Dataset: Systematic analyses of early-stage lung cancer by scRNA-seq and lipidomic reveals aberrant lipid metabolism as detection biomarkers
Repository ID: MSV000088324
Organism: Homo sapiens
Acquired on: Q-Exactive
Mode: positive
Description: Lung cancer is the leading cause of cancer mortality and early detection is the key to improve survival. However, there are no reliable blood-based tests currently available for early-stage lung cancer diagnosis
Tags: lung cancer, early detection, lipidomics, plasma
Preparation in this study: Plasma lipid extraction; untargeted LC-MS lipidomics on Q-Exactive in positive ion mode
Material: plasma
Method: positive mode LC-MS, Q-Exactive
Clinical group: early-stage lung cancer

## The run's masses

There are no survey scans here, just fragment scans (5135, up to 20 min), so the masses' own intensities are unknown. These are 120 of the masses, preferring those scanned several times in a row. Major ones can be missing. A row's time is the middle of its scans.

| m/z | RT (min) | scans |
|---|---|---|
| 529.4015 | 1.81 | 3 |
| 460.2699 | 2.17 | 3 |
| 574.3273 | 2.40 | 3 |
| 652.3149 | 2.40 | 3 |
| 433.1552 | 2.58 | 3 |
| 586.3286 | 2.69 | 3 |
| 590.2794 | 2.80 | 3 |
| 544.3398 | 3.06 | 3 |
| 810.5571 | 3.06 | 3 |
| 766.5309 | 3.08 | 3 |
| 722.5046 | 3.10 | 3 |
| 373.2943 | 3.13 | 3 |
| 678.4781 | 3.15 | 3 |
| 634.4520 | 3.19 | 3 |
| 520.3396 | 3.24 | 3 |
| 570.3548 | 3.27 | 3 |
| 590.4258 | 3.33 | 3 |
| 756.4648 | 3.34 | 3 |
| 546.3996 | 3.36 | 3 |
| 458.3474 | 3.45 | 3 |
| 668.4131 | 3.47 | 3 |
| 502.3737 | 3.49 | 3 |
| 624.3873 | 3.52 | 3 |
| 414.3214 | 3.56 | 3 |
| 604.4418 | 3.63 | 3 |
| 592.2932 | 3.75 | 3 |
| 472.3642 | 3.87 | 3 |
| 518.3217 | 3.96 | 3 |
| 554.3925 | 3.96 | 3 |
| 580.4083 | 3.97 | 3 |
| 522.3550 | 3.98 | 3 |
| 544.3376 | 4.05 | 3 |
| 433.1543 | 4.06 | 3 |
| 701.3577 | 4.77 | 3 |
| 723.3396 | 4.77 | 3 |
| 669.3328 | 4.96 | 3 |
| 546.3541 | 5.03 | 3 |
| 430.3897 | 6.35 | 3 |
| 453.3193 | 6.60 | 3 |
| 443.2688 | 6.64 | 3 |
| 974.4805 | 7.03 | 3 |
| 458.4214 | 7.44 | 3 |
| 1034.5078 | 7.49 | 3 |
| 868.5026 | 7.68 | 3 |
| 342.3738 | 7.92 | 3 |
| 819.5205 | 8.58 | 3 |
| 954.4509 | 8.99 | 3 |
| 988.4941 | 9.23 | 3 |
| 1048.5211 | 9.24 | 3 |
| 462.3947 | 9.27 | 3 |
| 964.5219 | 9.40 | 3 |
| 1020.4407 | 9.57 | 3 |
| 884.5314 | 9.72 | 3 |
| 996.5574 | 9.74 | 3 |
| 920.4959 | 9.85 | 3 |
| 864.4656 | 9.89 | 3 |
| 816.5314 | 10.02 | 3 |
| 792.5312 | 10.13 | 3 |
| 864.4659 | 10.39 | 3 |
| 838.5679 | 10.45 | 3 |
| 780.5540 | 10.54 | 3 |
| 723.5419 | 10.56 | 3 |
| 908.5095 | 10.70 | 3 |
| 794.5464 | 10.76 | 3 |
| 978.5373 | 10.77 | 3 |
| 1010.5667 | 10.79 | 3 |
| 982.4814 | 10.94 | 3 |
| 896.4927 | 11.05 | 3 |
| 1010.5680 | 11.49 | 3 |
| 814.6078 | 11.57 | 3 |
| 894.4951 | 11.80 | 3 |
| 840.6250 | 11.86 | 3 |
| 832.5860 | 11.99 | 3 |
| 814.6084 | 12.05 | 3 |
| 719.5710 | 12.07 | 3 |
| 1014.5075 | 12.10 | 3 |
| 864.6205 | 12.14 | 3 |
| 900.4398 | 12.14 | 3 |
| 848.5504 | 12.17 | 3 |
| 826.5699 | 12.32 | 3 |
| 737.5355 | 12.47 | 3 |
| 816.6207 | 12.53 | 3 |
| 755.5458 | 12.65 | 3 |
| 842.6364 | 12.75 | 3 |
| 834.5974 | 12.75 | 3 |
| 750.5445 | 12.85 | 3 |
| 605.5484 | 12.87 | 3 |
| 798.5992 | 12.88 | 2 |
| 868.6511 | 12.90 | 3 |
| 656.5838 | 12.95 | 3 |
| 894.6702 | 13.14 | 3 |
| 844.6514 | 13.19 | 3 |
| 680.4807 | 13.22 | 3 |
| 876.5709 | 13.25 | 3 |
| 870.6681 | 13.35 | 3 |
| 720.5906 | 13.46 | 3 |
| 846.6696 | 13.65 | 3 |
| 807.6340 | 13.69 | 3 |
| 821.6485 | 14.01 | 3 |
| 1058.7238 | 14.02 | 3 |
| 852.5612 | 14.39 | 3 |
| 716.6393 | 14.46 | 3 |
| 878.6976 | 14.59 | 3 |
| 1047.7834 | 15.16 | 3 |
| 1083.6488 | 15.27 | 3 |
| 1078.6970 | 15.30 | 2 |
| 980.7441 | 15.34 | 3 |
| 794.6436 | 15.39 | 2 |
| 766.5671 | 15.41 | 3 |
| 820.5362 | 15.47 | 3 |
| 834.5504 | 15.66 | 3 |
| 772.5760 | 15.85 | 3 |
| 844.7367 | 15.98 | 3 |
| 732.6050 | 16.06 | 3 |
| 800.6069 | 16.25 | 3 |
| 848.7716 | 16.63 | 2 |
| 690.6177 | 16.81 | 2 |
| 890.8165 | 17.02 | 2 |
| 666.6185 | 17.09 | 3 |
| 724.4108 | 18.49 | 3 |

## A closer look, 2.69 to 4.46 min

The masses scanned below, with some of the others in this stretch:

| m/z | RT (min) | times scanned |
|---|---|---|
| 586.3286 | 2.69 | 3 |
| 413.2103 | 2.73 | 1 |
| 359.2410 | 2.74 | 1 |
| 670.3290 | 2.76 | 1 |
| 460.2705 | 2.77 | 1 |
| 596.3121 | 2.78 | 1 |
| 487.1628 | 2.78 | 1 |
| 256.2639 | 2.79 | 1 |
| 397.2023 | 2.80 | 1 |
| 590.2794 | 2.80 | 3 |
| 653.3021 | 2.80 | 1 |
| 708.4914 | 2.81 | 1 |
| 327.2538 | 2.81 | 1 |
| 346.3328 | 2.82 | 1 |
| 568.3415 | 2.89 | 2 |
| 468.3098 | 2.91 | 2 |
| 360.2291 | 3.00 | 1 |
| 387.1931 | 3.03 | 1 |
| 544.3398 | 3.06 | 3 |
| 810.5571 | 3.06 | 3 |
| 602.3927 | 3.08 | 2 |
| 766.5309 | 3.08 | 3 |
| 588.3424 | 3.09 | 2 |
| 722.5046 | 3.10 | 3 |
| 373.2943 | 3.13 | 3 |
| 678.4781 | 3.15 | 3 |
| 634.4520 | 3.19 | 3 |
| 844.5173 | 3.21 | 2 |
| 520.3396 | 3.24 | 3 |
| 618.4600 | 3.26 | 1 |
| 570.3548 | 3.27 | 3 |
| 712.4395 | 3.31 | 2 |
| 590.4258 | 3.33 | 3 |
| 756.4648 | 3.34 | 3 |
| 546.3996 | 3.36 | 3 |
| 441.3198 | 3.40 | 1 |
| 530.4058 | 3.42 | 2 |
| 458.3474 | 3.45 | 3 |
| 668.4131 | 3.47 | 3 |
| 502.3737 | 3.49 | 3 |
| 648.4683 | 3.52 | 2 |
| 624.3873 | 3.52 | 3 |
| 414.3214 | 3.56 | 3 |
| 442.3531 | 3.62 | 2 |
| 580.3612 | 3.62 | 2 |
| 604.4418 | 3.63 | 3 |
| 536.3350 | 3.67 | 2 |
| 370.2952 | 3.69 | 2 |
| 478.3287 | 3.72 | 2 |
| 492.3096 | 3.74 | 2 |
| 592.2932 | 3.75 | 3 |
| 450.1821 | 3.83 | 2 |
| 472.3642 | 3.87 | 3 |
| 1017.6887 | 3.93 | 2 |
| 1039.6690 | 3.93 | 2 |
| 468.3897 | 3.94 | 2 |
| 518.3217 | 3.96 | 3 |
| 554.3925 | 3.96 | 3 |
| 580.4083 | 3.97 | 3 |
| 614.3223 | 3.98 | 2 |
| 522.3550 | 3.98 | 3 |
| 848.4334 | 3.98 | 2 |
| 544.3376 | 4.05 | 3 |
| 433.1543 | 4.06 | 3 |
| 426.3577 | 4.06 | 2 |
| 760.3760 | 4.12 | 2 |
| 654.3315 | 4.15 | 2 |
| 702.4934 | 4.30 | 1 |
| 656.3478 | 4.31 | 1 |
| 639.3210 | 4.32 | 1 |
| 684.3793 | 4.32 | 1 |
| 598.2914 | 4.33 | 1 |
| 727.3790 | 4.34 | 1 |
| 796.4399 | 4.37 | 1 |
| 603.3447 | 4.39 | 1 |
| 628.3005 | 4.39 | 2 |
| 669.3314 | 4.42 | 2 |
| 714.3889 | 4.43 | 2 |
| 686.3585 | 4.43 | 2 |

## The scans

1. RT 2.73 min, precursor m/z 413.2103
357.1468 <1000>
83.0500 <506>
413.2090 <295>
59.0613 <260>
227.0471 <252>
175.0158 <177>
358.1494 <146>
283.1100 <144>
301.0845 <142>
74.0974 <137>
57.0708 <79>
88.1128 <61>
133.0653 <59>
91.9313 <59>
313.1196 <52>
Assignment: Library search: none. Formula: undetermined. Low-mass fragments fit 88.1128 C5H14N+, 74.0974 C4H12N+, 59.0613 C2H7N2+, 57.0708 C4H9+.

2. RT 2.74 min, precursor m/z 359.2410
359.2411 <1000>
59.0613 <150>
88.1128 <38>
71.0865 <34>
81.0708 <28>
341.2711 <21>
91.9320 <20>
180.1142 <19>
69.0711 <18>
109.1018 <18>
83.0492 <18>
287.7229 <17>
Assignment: Ion formula C17H36NaO6+; adduct and structure open. This ion alone may not settle the call.

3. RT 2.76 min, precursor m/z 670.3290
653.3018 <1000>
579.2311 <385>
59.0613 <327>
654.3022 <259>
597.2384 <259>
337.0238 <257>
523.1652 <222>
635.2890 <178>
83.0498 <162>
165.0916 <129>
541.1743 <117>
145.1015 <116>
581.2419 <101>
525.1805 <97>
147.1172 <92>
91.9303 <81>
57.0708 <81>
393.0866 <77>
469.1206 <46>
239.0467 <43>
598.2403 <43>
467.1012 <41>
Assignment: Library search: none. Formula: undetermined. Low-mass fragments fit 147.1172 C11H15+, 145.1015 C11H13+, 59.0613 C2H7N2+, 57.0708 C4H9+.

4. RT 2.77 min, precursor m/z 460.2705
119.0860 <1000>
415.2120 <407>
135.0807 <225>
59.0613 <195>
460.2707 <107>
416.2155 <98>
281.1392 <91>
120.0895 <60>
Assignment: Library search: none. Ranked ion formulas (unconfirmed): C27H34N5O2+, score 0.18. Low-mass fragments fit 119.0860 C9H11+, 59.0613 C2H7N2+.

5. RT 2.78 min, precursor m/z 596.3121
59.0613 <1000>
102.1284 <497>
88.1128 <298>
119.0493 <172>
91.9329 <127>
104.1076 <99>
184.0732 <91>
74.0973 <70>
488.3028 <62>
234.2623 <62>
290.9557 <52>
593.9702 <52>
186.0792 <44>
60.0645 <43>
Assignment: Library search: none. Formula: undetermined. Low-mass fragments fit 104.1076 C5H14NO+, 102.1284 C6H16N+, 88.1128 C5H14N+, 74.0973 C4H12N+, 59.0613 C2H7N2+.

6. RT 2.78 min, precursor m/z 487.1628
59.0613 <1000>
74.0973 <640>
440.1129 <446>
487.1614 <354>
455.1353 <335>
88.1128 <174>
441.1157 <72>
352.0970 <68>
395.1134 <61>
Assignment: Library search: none. Formula: undetermined. Low-mass fragments fit 88.1128 C5H14N+, 74.0973 C4H12N+, 59.0613 C2H7N2+.

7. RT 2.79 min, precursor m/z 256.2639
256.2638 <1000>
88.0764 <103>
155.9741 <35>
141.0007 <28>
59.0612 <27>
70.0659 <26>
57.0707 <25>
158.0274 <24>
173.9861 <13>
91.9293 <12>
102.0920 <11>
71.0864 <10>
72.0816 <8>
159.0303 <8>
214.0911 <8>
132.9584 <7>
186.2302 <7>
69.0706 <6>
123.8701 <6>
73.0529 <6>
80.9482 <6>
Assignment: C16H34NO+; most likely C16H33NO as [M+H]+. No structure assigned. Estimated probability 0.90.
Assigned peaks: m/z 57.0707 C4H9+; m/z 69.0706 C5H9+; m/z 70.0659 C4H8N+; m/z 71.0864 C5H11+; m/z 72.0816 C4H10N+; m/z 88.0764 C4H10NO+; m/z 102.0920 C5H12NO+; m/z 256.2638 C16H34NO+ precursor
Candidates for C16H33NO [M+H]+, with the chance of each: 4-Dodecylmorpholine, CCCCCCCCCCCCN1CCOCC1 (0.10); Palmitamide, CCCCCCCCCCCCCCCC(N)=O (0.10); not listed (0.80)

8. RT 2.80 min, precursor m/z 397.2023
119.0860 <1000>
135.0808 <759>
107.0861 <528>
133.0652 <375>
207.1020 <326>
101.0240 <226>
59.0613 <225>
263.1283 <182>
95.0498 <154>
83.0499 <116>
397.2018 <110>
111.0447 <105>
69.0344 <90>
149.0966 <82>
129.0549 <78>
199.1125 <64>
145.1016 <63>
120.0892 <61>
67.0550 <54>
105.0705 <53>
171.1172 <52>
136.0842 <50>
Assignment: C24H29O5+; most likely C24H28O5 as [M+H]+. No structure assigned. Estimated probability 0.74.
Assigned peaks: m/z 67.0550 C5H7+; m/z 69.0344 C4H5O+; m/z 83.0499 C5H7O+; m/z 95.0498 C6H7O+; m/z 101.0240 C4H5O3+; m/z 105.0705 C8H9+; m/z 107.0861 C8H11+; m/z 111.0447 C6H7O2+; m/z 119.0860 C9H11+; m/z 129.0549 C6H9O3+; m/z 133.0652 C9H9O+; m/z 135.0808 C9H11O+; m/z 145.1016 C11H13+; m/z 149.0966 C10H13O+; m/z 171.1172 C13H15+; m/z 199.1125 C14H15O+; m/z 207.1020 C12H15O3+; m/z 263.1283 C15H19O4+; m/z 397.2018 C24H29O5+ precursor

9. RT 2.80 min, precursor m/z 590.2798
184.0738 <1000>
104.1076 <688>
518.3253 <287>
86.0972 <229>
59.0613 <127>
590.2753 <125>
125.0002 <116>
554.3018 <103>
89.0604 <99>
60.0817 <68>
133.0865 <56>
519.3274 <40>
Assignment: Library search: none. Ranked ion formulas (unconfirmed): C32H45KN3O3S+, score 0.50. If right, neutral C32H45N3O3S, [M+K]+. Under C32H45KN3O3S+: assigned ions: 125.0002 C4H6KO2+, 104.1076 C5H14NO+, 86.0972 C5H12N+, 60.0817 C3H10N+, 59.0613 C2H7N2+.

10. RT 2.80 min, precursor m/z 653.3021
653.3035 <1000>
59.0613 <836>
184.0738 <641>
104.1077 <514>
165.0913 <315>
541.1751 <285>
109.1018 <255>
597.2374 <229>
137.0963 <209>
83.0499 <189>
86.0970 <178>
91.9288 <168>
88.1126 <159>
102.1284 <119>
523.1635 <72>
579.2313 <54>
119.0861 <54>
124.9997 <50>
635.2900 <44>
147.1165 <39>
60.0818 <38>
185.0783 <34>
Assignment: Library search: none. Ranked ion formulas (unconfirmed): C40H42N2NaO5+, score 0.20. Low-mass fragments fit 119.0861 C9H11+, 109.1018 C8H13+, 104.1077 C5H14NO+, 102.1284 C6H16N+, 88.1126 C5H14N+, 86.0970 C5H12N+, 59.0613 C2H7N2+. Often a marker: 104.1077 (choline); isomers are possible.

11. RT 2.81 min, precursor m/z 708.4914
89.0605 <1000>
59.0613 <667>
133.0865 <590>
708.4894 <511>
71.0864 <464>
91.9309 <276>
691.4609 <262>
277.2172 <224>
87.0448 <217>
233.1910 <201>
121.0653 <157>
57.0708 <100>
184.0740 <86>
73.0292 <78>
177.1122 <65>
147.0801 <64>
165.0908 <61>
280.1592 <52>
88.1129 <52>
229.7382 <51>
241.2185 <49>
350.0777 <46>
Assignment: Best ion formula, uncertain: C36H70NO12+. Estimated probability 0.61.
Assigned peaks: m/z 57.0708 C4H9+; m/z 71.0864 C5H11+; m/z 73.0292 C3H5O2+; m/z 87.0448 C4H7O2+; m/z 89.0605 C4H9O2+; m/z 121.0653 C8H9O+; m/z 133.0865 C6H13O3+; m/z 147.0801 C10H11O+; m/z 165.0908 C10H13O2+; m/z 177.1122 C8H17O4+; m/z 233.1910 C16H25O+; m/z 241.2185 C15H29O2+; m/z 277.2172 C18H29O2+; m/z 708.4894 C36H70NO12+ precursor
Candidates for C36H66O12 [M+NH4]+, with the chance of each: Octoxynol-11, CC(C)(C)CC(C)(C)c1ccc(OCCOCCOCCOCCOCCOCCOCCOCCOCCOCCOCCO)cc1 (0.44); CCCCCCCCc1ccc(OCCOCCOCCOCCOCCOCCOCCOCCOCCOCCOCCO)cc1 (0.04); not listed (0.52)

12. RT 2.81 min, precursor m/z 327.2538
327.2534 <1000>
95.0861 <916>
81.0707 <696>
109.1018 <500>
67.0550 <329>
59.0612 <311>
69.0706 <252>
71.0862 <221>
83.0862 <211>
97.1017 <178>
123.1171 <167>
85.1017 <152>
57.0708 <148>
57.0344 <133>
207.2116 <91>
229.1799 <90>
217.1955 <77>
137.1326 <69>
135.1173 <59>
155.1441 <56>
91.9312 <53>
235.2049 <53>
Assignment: C19H35O4+; most likely C19H34O4 as [M+H]+. No structure assigned. Estimated probability 0.89.
Assigned peaks: m/z 57.0344 C3H5O+; m/z 57.0708 C4H9+; m/z 67.0550 C5H7+; m/z 69.0706 C5H9+; m/z 71.0862 C5H11+; m/z 81.0707 C6H9+; m/z 83.0862 C6H11+; m/z 85.1017 C6H13+; m/z 95.0861 C7H11+; m/z 97.1017 C7H13+; m/z 109.1018 C8H13+; m/z 123.1171 C9H15+; m/z 135.1173 C10H15+; m/z 137.1326 C10H17+; m/z 155.1441 C10H19O+; m/z 207.2116 C15H27+; m/z 217.1955 C16H25+; m/z 229.1799 C13H25O3+; m/z 327.2534 C19H35O4+ precursor

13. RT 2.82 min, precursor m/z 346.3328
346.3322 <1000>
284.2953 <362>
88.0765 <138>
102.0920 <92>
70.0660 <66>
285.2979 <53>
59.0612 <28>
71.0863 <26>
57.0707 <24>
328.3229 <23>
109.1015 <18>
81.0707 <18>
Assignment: [M+H]+ of C20H43NO3; a weak lead is 2-[2-(2-hydroxyethoxy)ethyl-tetradecylamino]ethanol, CCCCCCCCCCCCCCN(CCO)CCOCCO or something close to it. Estimated probability 0.52.
Assigned peaks: m/z 57.0707 C4H9+; m/z 70.0660 C4H8N+; m/z 71.0863 C5H11+; m/z 81.0707 C6H9+; m/z 88.0765 C4H10NO+; m/z 102.0920 C5H12NO+; m/z 109.1015 C8H13+; m/z 284.2953 C18H38NO+; m/z 328.3229 C20H42NO2+; m/z 346.3322 C20H44NO3+ precursor

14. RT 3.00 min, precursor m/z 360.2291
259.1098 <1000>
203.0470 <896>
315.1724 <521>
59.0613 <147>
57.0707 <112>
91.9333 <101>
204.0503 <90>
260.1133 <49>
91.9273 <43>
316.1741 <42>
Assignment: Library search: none. Ranked ion formulas (unconfirmed): C20H30N3O3+, score 0.25. Neutral losses: C2H7N to 315.1724. Low-mass fragments fit 59.0613 C2H7N2+, 57.0707 C4H9+.

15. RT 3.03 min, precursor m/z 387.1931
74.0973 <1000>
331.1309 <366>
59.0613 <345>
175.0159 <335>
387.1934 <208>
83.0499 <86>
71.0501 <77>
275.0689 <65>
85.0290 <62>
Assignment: C21H27N2O5+; most likely C21H26N2O5 as [M+H]+. No structure assigned. Estimated probability 0.72.
Assigned peaks: m/z 59.0613 C2H7N2+; m/z 71.0501 C4H7O+; m/z 74.0973 C4H12N+; m/z 83.0499 C5H7O+; m/z 85.0290 C4H5O2+; m/z 275.0689 C13H11N2O5+; m/z 331.1309 C17H19N2O5+; m/z 387.1934 C21H27N2O5+ precursor

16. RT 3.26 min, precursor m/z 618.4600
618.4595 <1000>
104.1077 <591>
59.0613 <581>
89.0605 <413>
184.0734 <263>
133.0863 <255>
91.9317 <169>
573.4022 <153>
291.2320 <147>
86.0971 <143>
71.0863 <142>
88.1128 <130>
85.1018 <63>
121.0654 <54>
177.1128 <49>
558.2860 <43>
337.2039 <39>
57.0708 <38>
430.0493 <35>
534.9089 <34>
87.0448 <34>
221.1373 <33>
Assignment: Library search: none. Formula: undetermined. Neutral losses: C2H7N to 573.4022. Low-mass fragments fit 104.1077 C5H14NO+, 89.0605 C4H9O2+, 88.1128 C5H14N+, 87.0448 C4H7O2+, 86.0971 C5H12N+, 85.1018 C6H13+, 71.0863 C5H11+, 59.0613 C2H7N2+, 57.0708 C4H9+. Often a marker: 104.1077 (choline), 89.0605 (polyethylene glycol unit); isomers are possible.

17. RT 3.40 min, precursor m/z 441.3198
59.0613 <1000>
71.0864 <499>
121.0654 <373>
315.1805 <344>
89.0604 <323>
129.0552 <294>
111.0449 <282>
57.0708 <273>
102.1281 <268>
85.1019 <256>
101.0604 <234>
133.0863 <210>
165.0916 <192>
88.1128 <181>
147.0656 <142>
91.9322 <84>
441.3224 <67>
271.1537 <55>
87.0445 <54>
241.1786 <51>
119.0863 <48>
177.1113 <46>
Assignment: Ion formula C25H45O6+; adduct and structure open. Estimated probability 0.99. Class: Benzene and substituted derivatives.
Assigned peaks: m/z 57.0708 C4H9+; m/z 71.0864 C5H11+; m/z 85.1019 C6H13+; m/z 87.0445 C4H7O2+; m/z 101.0604 C5H9O2+; m/z 111.0449 C6H7O2+; m/z 119.0863 C9H11+; m/z 121.0654 C8H9O+; m/z 129.0552 C6H9O3+; m/z 147.0656 C6H11O4+; m/z 165.0916 C10H13O2+; m/z 271.1537 C14H23O5+; m/z 315.1805 C16H27O6+; m/z 441.3224 C25H45O6+ precursor

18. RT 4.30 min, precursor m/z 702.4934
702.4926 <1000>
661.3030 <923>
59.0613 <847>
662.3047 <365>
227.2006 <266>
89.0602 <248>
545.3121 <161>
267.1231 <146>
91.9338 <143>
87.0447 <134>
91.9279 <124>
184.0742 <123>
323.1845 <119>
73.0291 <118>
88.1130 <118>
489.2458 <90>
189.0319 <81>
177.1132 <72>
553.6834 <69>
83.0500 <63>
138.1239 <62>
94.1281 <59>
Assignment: Best ion formula, uncertain: C41H68NO8+. A better scan would help confirm this.

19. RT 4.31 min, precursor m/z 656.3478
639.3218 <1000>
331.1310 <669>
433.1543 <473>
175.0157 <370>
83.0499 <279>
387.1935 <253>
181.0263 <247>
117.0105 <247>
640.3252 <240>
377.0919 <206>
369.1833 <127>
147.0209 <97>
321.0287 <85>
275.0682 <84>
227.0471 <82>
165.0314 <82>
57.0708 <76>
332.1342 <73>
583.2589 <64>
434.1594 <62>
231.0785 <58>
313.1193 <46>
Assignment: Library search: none. Formula: undetermined. Neutral losses: NH3 to 639.3218. Low-mass fragments fit 57.0708 C4H9+.

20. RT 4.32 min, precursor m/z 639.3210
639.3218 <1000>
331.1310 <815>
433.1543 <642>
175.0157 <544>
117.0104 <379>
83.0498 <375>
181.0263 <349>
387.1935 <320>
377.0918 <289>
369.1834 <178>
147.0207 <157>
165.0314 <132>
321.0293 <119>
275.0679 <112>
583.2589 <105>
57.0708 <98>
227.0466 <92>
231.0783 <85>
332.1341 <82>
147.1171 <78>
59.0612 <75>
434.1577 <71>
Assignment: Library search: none. Formula: undetermined. Neutral losses: C4H8 to 583.2589. Low-mass fragments fit 147.1171 C11H15+, 59.0612 C2H7N2+, 57.0708 C4H9+.

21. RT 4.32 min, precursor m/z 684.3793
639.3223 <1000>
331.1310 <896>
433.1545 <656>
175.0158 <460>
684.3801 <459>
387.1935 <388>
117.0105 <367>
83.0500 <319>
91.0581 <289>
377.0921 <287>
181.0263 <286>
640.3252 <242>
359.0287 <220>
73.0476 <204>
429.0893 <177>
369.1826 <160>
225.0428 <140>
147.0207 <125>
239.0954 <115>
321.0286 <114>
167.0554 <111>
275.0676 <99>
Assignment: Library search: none. Formula: undetermined. Neutral losses: C2H7N to 639.3223.

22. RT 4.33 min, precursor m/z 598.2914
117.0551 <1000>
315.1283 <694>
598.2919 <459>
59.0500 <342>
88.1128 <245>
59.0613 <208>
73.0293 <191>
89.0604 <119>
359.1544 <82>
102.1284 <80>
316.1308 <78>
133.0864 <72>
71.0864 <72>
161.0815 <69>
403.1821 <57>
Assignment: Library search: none. Formula: undetermined. Low-mass fragments fit 117.0551 C5H9O3+, 102.1284 C6H16N+, 89.0604 C4H9O2+, 88.1128 C5H14N+, 73.0293 C3H5O2+, 71.0864 C5H11+, 59.0613 C2H7N2+, 59.0500 C3H7O+.

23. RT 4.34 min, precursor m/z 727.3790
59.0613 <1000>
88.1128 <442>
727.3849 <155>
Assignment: Best ion formula, uncertain: C36H61N2O9P2+. This ion alone may not settle the call. Estimated probability 0.53.
Assigned peaks: m/z 59.0613 C2H7N2+; m/z 88.1128 C5H14N+; m/z 727.3849 C36H61N2O9P2+ precursor

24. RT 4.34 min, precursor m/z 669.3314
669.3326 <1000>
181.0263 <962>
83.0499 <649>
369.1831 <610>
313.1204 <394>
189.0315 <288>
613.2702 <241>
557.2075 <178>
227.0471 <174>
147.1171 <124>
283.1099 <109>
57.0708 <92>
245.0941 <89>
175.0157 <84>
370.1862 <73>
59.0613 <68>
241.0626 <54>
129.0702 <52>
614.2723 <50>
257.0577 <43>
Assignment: C34H55O9P2+; most likely C34H54O9P2 as [M+H]+. No structure assigned. Estimated probability 0.84.
Assigned peaks: m/z 57.0708 C4H9+; m/z 83.0499 C5H7O+; m/z 129.0702 C10H9+; m/z 147.1171 C11H15+; m/z 175.0157 C6H8O4P+; m/z 181.0263 C5H10O5P+; m/z 189.0315 C7H10O4P+; m/z 227.0471 C10H12O4P+; m/z 241.0626 C11H14O4P+; m/z 245.0941 C11H18O4P+; m/z 257.0577 C11H14O5P+; m/z 283.1099 C14H20O4P+; m/z 313.1204 C15H22O5P+; m/z 369.1831 C19H30O5P+; m/z 557.2075 C26H39O9P2+; m/z 613.2702 C30H47O9P2+; m/z 669.3326 C34H55O9P2+ precursor
Candidates for C34H54O9P2 [M+H]+, with the chance of each: COP(=O)(OCC1(CO)COP(=O)(Oc2ccc(C(C)(C)C)cc2C(C)(C)C)OC1)Oc1ccc(C(C)(C)C)cc1C(C)(C)C (in silico) (0.19); not listed (0.81)

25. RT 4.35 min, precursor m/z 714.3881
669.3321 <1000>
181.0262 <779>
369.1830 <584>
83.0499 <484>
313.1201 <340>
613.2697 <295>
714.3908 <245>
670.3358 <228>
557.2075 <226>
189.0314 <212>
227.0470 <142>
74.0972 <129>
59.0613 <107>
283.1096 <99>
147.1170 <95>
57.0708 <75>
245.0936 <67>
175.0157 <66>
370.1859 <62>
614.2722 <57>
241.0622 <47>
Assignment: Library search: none. Formula: undetermined. Neutral losses: C2H7N to 669.3321. Low-mass fragments fit 74.0972 C4H12N+, 59.0613 C2H7N2+, 57.0708 C4H9+.

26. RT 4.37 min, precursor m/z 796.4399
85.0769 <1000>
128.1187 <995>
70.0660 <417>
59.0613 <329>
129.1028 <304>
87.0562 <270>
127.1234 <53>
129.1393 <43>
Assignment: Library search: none. Formula: undetermined. Low-mass fragments fit 127.1234 C7H15N2+, 87.0562 C3H7N2O+, 85.0769 C4H9N2+, 70.0660 C4H8N+, 59.0613 C2H7N2+. Often a marker: 70.0660 (proline immonium); isomers are possible.

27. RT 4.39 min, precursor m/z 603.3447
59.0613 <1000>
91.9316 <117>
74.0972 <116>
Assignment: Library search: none. Formula: undetermined. Low-mass fragments fit 74.0972 C4H12N+, 59.0613 C2H7N2+.

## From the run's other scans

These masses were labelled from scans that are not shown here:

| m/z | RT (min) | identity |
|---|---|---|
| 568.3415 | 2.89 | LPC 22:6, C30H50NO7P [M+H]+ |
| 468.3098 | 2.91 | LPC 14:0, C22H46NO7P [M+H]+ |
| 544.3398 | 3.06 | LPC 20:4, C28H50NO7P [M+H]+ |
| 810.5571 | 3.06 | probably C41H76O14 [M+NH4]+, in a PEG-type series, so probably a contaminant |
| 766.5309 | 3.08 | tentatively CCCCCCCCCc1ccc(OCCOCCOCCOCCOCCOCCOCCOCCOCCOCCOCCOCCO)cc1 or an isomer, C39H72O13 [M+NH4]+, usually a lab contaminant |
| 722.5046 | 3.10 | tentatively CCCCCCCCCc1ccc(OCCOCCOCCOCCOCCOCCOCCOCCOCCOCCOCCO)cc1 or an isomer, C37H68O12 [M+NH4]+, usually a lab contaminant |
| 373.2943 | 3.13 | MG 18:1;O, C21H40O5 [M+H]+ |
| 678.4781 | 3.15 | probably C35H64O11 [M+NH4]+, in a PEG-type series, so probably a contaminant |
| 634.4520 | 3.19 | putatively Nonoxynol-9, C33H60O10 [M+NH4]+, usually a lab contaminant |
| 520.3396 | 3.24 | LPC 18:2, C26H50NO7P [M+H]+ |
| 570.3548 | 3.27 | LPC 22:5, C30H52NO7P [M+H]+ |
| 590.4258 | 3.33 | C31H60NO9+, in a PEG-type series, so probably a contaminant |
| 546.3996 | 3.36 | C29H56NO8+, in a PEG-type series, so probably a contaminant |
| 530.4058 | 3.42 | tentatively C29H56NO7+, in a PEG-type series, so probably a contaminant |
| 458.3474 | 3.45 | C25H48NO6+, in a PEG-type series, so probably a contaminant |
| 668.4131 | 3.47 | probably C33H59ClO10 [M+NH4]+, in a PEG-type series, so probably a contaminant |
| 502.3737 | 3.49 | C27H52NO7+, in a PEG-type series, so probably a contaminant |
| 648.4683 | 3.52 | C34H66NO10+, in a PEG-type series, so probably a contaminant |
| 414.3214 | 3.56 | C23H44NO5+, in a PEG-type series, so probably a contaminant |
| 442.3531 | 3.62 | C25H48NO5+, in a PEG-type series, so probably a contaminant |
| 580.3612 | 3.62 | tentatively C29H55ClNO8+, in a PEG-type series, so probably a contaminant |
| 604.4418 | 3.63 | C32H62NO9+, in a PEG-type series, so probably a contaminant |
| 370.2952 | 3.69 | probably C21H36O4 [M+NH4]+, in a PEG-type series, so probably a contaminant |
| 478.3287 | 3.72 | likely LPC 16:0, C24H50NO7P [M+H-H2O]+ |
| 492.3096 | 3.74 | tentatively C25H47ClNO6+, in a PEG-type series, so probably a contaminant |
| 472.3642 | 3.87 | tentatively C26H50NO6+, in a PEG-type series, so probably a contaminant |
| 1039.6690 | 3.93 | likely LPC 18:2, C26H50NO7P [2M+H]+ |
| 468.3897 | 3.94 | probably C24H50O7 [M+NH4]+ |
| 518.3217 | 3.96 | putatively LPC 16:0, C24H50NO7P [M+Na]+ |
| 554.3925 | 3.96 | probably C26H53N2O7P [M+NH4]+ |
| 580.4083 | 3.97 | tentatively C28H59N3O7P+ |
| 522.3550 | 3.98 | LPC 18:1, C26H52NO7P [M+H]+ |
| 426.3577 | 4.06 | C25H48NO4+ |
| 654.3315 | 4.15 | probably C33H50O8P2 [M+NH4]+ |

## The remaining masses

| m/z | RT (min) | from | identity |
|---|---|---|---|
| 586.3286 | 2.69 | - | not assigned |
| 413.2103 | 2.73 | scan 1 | not assigned |
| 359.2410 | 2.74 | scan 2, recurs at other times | probably C17H36NaO6+ (perhaps background, or a peak's tail) |
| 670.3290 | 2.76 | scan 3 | not assigned |
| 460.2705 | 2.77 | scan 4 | not assigned |
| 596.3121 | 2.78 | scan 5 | not assigned |
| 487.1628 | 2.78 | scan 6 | not assigned |
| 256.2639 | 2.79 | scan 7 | probably C16H33NO [M+H]+ |
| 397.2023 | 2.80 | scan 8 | probably C24H28O5 [M+H]+ |
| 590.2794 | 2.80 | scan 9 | not assigned |
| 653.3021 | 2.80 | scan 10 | not assigned |
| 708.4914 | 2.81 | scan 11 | tentatively C36H70NO12+ |
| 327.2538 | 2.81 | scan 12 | probably C19H34O4 [M+H]+ |
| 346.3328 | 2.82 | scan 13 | tentatively 2-[2-(2-hydroxyethoxy)ethyl-tetradecylamino]ethanol or an isomer, C20H43NO3 [M+H]+, usually a lab contaminant |
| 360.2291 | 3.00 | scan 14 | not assigned |
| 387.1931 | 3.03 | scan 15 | probably C21H26N2O5 [M+H]+ |
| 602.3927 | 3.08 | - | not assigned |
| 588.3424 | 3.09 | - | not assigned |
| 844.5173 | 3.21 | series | likely a PEG-type polymer or detergent, one of a series 44.026 Da apart in neutral mass |
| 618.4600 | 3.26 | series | likely a PEG-type polymer or detergent, one of a series 44.026 Da apart in neutral mass |
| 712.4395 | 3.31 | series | likely a PEG-type polymer or detergent, one of a series 44.026 Da apart in neutral mass |
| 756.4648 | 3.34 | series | likely a PEG-type polymer or detergent, one of a series 44.026 Da apart in neutral mass |
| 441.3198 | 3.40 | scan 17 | C25H45O6+ |
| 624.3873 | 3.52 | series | likely a PEG-type polymer or detergent, one of a series 44.026 Da apart in neutral mass |
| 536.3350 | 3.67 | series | likely a PEG-type polymer or detergent, one of a series 44.026 Da apart in neutral mass |
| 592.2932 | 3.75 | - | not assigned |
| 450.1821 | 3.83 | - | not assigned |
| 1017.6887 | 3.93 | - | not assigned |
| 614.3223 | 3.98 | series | likely a PEG-type polymer or detergent, one of a series 44.026 Da apart in neutral mass |
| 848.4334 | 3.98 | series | likely a PEG-type polymer or detergent, one of a series 44.026 Da apart in neutral mass |
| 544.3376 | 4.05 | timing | probably [M+Na]+ of the molecule that gives 522.3550 (LPC 18:1) |
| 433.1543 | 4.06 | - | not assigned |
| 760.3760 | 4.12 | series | likely a PEG-type polymer or detergent, one of a series 44.026 Da apart in neutral mass |
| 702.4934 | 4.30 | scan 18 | tentatively C41H68NO8+ |
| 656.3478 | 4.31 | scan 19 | not assigned |
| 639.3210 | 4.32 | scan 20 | not assigned |
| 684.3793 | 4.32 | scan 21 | not assigned |
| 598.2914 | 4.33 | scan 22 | not assigned |
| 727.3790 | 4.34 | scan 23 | tentatively C36H61N2O9P2+ |
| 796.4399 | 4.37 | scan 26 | not assigned |
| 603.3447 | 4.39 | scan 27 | not assigned |
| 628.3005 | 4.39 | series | likely a PEG-type polymer or detergent, one of a series 44.026 Da apart in neutral mass |
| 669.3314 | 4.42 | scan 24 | probably C34H54O9P2 [M+H]+ |
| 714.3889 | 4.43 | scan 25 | not assigned |
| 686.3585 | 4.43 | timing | probably [M+NH4]+ of the molecule that gives 669.3314 (C34H54O9P2) |

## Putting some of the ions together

- At 3.98 min, 2 masses probably come from one molecule, LPC 18:1 (C26H52NO7P): 522.3550 [M+H]+ and 544.3376 [M+Na]+.
- At 4.42 min, 2 masses probably come from one molecule, C34H54O9P2: 669.3314 [M+H]+ and 686.3585 [M+NH4]+.